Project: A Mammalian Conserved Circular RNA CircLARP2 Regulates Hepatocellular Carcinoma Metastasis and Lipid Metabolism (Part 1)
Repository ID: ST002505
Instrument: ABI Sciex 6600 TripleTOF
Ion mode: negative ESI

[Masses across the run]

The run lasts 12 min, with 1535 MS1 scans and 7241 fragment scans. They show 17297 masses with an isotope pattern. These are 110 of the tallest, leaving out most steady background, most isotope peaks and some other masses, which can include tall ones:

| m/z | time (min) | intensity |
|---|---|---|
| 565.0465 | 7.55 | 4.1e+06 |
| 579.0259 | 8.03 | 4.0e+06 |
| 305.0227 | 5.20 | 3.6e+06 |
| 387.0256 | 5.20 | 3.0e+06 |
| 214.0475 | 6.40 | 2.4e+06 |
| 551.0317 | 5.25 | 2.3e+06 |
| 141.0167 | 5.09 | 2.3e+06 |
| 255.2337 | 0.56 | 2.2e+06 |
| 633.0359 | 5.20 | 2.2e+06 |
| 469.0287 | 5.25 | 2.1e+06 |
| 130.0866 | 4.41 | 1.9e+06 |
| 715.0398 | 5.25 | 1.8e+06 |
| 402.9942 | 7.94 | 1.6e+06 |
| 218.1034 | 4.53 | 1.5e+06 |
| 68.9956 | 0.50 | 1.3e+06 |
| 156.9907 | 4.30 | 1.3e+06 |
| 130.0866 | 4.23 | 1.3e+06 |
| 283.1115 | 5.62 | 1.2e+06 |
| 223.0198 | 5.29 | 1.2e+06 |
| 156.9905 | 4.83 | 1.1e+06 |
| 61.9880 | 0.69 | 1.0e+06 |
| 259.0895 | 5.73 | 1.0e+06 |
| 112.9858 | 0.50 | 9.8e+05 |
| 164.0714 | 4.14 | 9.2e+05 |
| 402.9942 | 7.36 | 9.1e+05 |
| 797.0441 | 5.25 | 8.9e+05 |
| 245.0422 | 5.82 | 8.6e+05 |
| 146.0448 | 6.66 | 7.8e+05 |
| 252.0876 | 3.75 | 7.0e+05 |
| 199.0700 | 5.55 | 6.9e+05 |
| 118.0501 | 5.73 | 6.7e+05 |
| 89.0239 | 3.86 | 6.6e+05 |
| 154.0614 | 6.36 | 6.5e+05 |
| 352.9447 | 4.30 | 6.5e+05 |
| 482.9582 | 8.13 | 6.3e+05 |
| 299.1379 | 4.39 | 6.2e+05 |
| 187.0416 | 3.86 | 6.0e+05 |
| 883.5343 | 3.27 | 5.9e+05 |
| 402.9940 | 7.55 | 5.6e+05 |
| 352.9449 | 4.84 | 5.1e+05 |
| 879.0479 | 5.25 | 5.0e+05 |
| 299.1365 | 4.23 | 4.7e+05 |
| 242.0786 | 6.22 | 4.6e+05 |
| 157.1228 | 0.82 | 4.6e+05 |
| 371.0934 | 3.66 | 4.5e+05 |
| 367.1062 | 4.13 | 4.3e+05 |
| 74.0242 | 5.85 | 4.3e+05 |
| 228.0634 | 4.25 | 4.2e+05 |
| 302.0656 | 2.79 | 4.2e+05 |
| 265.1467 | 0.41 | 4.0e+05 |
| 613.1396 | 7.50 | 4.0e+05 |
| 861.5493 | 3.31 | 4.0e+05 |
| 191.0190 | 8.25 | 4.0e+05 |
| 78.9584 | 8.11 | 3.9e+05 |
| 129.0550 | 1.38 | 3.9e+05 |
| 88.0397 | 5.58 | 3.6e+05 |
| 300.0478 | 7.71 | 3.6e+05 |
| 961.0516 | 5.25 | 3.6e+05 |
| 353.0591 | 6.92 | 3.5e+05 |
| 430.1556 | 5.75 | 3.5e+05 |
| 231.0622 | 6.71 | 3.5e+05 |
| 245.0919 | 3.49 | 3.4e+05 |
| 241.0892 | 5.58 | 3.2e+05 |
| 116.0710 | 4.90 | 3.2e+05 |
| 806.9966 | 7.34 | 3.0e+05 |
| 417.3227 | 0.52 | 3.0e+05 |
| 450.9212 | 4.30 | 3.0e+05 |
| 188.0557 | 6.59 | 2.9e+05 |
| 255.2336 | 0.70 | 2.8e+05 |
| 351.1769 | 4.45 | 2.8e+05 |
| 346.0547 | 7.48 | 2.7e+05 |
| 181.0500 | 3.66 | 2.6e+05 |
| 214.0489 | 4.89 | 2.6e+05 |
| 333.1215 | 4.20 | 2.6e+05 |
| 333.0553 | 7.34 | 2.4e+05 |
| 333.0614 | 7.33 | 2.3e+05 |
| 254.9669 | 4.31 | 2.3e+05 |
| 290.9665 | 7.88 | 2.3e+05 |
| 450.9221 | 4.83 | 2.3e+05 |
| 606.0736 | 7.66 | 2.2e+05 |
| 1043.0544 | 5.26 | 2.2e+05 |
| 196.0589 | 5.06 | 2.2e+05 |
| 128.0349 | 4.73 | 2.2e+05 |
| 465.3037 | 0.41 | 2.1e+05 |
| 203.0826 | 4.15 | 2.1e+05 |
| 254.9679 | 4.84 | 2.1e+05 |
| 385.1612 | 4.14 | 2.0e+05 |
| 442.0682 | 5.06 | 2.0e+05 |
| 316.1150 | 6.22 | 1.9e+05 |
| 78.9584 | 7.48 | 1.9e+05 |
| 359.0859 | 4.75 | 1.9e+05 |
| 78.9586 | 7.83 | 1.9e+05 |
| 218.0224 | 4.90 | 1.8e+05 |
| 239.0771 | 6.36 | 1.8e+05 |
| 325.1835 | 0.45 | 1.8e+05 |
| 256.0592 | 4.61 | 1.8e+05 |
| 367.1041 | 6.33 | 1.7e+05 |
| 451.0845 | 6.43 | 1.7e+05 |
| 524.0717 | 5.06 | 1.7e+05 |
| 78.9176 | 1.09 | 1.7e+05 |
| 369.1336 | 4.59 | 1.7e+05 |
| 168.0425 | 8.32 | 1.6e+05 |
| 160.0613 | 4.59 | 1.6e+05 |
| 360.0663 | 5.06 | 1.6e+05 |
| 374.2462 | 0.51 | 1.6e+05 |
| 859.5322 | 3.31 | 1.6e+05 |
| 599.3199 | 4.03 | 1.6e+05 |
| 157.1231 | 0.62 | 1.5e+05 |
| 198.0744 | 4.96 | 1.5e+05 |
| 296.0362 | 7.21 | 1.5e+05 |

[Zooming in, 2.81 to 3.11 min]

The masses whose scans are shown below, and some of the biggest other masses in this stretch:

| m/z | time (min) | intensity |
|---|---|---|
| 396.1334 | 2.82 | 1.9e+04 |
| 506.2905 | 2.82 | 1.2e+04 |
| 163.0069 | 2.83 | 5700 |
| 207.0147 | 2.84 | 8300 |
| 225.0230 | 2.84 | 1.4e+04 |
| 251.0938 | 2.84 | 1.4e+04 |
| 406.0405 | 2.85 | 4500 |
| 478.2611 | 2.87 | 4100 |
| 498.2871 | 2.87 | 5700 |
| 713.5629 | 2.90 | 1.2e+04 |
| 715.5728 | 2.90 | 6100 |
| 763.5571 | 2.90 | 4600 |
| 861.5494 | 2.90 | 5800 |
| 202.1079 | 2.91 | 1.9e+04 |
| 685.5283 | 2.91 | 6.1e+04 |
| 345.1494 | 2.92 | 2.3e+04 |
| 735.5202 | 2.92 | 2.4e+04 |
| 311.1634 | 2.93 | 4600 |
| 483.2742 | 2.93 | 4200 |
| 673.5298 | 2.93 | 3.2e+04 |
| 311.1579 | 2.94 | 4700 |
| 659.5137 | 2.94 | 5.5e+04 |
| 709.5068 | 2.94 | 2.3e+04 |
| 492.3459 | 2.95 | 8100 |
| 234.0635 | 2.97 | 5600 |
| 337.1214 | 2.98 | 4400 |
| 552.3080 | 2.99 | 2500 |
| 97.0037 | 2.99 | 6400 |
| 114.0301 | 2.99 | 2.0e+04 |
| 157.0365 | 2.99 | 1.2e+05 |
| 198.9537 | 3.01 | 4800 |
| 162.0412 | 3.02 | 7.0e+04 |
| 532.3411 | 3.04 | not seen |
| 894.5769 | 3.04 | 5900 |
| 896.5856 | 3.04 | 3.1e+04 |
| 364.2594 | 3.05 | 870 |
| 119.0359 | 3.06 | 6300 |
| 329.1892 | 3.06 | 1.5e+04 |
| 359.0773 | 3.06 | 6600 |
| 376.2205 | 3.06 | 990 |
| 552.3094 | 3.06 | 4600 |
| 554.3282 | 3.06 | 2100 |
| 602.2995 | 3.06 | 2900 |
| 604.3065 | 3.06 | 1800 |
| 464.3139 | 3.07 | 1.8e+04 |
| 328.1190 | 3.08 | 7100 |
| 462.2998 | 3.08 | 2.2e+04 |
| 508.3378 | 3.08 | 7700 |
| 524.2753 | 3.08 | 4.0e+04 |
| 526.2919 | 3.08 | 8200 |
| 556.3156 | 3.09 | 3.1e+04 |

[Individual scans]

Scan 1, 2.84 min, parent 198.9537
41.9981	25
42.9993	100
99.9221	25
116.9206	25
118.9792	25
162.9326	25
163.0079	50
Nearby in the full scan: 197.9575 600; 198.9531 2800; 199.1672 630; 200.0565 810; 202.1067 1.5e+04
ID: Likely inorganic or metal-containing ion. A better scan would help confirm this. (p = 0.78)

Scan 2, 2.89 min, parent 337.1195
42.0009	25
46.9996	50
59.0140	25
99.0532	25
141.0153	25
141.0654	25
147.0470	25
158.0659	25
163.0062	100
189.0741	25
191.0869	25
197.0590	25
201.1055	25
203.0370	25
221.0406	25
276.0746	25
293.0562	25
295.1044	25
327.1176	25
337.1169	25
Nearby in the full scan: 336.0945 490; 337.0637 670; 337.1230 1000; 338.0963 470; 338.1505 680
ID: Ion formula probably C19H17N2O4-. A better scan would help confirm this. Some main peaks are unassigned, so the spectrum may be mixed.

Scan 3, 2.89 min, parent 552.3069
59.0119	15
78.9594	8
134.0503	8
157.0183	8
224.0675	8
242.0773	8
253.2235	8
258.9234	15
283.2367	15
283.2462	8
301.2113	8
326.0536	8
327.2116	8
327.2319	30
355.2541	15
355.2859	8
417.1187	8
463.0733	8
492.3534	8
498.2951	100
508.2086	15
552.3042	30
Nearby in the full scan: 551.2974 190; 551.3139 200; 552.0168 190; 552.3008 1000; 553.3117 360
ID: Ion formula probably C29H47NO7P-. A better scan would help confirm this. (p = 0.52)

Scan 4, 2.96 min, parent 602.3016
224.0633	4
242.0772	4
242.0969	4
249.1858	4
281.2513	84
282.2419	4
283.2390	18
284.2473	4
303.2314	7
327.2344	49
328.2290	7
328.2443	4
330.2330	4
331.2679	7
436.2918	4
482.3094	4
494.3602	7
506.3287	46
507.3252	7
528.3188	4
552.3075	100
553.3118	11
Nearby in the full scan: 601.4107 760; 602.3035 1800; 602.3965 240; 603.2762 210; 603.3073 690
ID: Ion formula probably C30H50ClNO7P-. A better scan would help confirm this.

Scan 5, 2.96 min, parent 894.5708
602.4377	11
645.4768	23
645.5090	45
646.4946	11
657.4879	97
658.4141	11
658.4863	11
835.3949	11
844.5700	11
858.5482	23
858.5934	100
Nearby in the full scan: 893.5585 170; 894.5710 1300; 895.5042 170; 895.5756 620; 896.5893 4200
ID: Neutral losses: HCl to 858.5934, 2 H2O to 858.5482.

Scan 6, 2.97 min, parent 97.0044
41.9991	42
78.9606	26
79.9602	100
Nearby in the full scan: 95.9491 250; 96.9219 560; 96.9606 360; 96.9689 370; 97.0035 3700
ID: Likely inorganic or metal-containing ion. (p = 0.80)

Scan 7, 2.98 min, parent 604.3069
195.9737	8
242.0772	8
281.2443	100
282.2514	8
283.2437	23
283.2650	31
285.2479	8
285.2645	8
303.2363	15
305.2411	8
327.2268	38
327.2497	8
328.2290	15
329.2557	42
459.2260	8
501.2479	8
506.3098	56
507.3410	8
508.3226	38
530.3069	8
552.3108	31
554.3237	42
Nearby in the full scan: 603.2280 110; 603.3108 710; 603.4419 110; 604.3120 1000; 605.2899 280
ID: Ion formula probably C30H50ClNO7P-. What was isolated is the M+2 isotope of that ion. (p = 0.55)

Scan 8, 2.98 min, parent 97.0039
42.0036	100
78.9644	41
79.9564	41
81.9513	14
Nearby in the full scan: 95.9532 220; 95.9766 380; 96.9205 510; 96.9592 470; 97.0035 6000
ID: Likely inorganic or metal-containing ion. (p = 0.80)

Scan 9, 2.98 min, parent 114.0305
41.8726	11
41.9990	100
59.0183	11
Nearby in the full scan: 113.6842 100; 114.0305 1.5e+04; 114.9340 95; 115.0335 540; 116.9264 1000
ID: The ion is C3H4N3O2-. (p = 0.99).
Possible structures for C3H5N3O2 [M-H]- (probability):
- 1-Aminohydantoin, NN1CC(=O)NC1=O (0.16)
- something else (0.84)

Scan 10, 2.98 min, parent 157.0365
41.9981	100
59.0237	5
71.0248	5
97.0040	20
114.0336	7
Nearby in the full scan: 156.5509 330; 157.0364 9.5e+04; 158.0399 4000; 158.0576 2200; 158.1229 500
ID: Marker ions: 41.9981 cyanate. Allantoin, C4H6N4O3, [M-H]-, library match (level 2). SMILES N(C(N)=O)C1NC(=O)NC1=O. Class: Azoles.

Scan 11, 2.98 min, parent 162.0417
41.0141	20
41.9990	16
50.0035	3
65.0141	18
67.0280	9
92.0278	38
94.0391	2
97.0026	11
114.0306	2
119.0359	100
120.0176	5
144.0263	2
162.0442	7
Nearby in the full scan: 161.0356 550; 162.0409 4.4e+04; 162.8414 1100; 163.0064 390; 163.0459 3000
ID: Fragment formulas: 119.0359 C5H3N4-, 65.0141 C3HN2-, 50.0035 C3N-. Tentative: Pterin (C6H5N5O, [M-H]-), N=c1nc(O)c2nccnc2[nH]1, or a close isomer. Class: Pteridines and derivatives.

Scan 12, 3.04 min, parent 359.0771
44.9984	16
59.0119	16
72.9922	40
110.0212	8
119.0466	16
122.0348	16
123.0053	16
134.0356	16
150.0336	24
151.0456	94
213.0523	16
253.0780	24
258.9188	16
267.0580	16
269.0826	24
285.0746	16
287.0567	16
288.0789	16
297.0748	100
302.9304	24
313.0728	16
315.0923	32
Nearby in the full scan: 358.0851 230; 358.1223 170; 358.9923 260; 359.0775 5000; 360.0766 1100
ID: Fragments: 297.0748 C17H13O5-, 287.0567 C15H11O6-, 285.0746 C16H13O5-, 269.0826 C16H13O4-, 72.9922 C2HO3-, 44.9984 CHO2-. The ion is C18H15O8-.

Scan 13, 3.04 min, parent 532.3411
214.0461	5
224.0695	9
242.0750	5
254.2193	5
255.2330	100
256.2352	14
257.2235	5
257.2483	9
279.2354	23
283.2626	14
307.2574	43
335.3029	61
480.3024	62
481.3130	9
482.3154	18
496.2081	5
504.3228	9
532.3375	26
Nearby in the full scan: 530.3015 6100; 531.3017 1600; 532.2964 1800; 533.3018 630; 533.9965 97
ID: Peaks explained: 283.2626 C18H35O2-, 257.2483 C16H33O2-, 255.2330 C16H31O2-. Likely the lipid LPE 22:2 (C27H52NO7P, [M-H]-). (p = 0.75)

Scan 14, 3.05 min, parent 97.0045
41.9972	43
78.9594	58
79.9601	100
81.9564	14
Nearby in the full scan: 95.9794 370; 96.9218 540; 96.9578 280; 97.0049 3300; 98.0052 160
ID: Elutes with scan 10, whose fragments include this mass, so it may be a piece broken off in the ion source. From this scan alone: Likely inorganic or metal-containing ion. (p = 0.80)

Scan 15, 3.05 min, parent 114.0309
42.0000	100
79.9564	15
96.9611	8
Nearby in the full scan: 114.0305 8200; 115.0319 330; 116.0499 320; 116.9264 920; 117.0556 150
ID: Ion formula probably C3H4N3O2-.

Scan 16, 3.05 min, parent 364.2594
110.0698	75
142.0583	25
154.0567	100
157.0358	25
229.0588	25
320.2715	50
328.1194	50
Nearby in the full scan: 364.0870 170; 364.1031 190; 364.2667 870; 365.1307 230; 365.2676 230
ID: Ion formula probably C20H34N3O3-. Some main peaks are unassigned, so the spectrum may be mixed.

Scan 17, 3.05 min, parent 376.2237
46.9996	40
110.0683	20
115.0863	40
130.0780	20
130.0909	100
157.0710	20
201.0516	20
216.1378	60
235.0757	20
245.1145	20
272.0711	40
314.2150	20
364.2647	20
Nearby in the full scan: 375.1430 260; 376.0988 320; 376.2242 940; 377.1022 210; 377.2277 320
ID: Fragments: 216.1378 C14H18NO-, 115.0863 C5H11N2O-. Ion formula probably C20H30N3O4-. Some main peaks are unassigned, so the spectrum may be mixed.

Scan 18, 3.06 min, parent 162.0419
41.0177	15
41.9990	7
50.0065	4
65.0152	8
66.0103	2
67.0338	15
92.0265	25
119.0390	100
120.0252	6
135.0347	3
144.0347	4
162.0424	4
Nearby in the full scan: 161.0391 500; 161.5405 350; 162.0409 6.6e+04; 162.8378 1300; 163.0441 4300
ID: Ion formula probably C6H4N5O-. Another ion of the same compound would help confirm this. Some main peaks are unassigned, so the spectrum may be mixed.

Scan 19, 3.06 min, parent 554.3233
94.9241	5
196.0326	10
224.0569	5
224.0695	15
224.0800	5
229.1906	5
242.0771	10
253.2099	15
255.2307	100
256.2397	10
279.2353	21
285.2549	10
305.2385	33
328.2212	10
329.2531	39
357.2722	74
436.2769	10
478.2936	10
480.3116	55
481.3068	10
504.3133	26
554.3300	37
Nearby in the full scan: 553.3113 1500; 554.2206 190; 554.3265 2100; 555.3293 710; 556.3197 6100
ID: A weak lead: LPE 22:2, C27H52NO7P, [M+Na-2H]-. Another ion of the same compound would help confirm this. (p = 0.69)

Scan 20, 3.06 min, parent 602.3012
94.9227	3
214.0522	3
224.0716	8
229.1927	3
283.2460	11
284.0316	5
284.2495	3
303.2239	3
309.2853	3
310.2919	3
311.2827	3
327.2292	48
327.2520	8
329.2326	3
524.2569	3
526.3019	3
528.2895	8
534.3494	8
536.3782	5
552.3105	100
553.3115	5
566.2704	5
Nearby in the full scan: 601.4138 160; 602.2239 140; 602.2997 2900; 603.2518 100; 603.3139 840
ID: Fragments: 327.2520 C19H35O4-, 327.2292 C15H36O5P-, 224.0716 C14H10NO2-. Ion formula probably C30H50ClNO7P-.

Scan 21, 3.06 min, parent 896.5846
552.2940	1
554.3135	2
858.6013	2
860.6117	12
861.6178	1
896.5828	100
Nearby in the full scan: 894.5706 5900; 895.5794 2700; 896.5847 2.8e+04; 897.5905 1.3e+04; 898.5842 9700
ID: A weak lead: Hex2Cer 34:1;O2, C46H87NO13, [M+Cl]-. Another ion of the same compound would help confirm this. (p = 0.60)

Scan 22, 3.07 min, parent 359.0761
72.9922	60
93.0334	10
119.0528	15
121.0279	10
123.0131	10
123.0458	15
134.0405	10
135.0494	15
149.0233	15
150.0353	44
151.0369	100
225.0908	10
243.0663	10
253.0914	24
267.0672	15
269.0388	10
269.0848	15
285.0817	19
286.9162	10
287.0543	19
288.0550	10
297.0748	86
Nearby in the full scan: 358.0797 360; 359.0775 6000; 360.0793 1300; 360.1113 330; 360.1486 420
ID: Assigned product ions: 297.0748 C17H13O5-, 287.0543 C15H11O6-, 123.0458 C7H7O2-, 72.9922 C2HO3-. The ion is C18H15O8-. Some main peaks are unassigned, so the spectrum may be mixed.

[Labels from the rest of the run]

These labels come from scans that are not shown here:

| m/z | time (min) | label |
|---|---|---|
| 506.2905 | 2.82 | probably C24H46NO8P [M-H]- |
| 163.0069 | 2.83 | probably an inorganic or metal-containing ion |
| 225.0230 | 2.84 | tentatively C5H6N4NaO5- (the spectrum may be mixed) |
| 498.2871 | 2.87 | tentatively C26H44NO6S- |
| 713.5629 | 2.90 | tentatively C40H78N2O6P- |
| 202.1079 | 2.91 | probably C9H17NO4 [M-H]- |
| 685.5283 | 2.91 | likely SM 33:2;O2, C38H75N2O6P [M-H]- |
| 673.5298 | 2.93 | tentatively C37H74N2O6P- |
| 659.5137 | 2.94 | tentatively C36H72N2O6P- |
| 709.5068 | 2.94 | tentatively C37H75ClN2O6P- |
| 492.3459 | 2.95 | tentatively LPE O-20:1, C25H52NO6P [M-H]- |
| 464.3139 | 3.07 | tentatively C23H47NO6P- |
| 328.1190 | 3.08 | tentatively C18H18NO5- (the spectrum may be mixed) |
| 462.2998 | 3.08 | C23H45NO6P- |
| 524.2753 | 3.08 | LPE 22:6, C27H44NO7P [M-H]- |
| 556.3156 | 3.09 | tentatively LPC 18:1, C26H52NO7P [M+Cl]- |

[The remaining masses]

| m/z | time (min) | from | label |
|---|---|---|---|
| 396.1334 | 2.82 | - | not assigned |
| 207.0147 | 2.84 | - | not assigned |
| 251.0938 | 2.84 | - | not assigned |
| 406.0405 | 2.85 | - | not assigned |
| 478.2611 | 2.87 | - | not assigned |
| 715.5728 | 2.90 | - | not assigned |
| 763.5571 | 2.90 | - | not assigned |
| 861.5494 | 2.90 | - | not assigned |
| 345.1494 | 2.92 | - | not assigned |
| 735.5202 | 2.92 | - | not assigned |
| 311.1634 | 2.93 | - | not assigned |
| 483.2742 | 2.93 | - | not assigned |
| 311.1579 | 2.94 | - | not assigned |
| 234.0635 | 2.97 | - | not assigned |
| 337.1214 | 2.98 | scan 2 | tentatively C19H17N2O4- (the spectrum may be mixed) |
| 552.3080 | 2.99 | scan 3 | tentatively C29H47NO7P- |
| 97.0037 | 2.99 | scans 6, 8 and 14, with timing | probably an in-source fragment of the molecule that gives 157.0365 (putatively Allantoin) |
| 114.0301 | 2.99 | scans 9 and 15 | C3H4N3O2- |
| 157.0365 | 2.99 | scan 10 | putatively Allantoin, C4H6N4O3 [M-H]- |
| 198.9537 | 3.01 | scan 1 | probably an inorganic or metal-containing ion |
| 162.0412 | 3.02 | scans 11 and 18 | tentatively Pterin or an isomer, C6H5N5O [M-H]- |
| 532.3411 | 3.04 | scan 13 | likely LPE 22:2, C27H52NO7P [M-H]- (not in the survey scan, so doubtful) |
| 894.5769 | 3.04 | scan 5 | not assigned |
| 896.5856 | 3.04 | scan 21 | tentatively Hex2Cer 34:1;O2, C46H87NO13 [M+Cl]- |
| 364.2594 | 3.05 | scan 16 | tentatively C20H34N3O3- (the spectrum may be mixed) |
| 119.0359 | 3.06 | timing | probably an in-source fragment of the molecule that gives 162.0412 (tentatively Pterin or an isomer) |
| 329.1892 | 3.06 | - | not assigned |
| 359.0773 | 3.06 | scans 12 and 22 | probably C18H15O8- |
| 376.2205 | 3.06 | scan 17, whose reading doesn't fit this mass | not assigned |
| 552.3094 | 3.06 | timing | probably an in-source fragment of the molecule that gives 602.2995 (tentatively C30H50ClNO7P-) |
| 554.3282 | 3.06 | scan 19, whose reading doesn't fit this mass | not assigned |
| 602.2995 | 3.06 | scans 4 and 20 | tentatively C30H50ClNO7P- |
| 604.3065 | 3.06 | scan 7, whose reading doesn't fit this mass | not assigned |
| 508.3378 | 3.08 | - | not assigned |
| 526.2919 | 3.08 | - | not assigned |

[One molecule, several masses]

- At 2.99 min, 2 masses probably come from one molecule, putatively Allantoin (C4H6N4O3): 157.0365 [M-H]- and 97.0037 fragment.
- At 3.02 min, 2 masses probably come from one molecule, tentatively Pterin or an isomer (C6H5N5O): 162.0412 [M-H]- and 119.0359 fragment.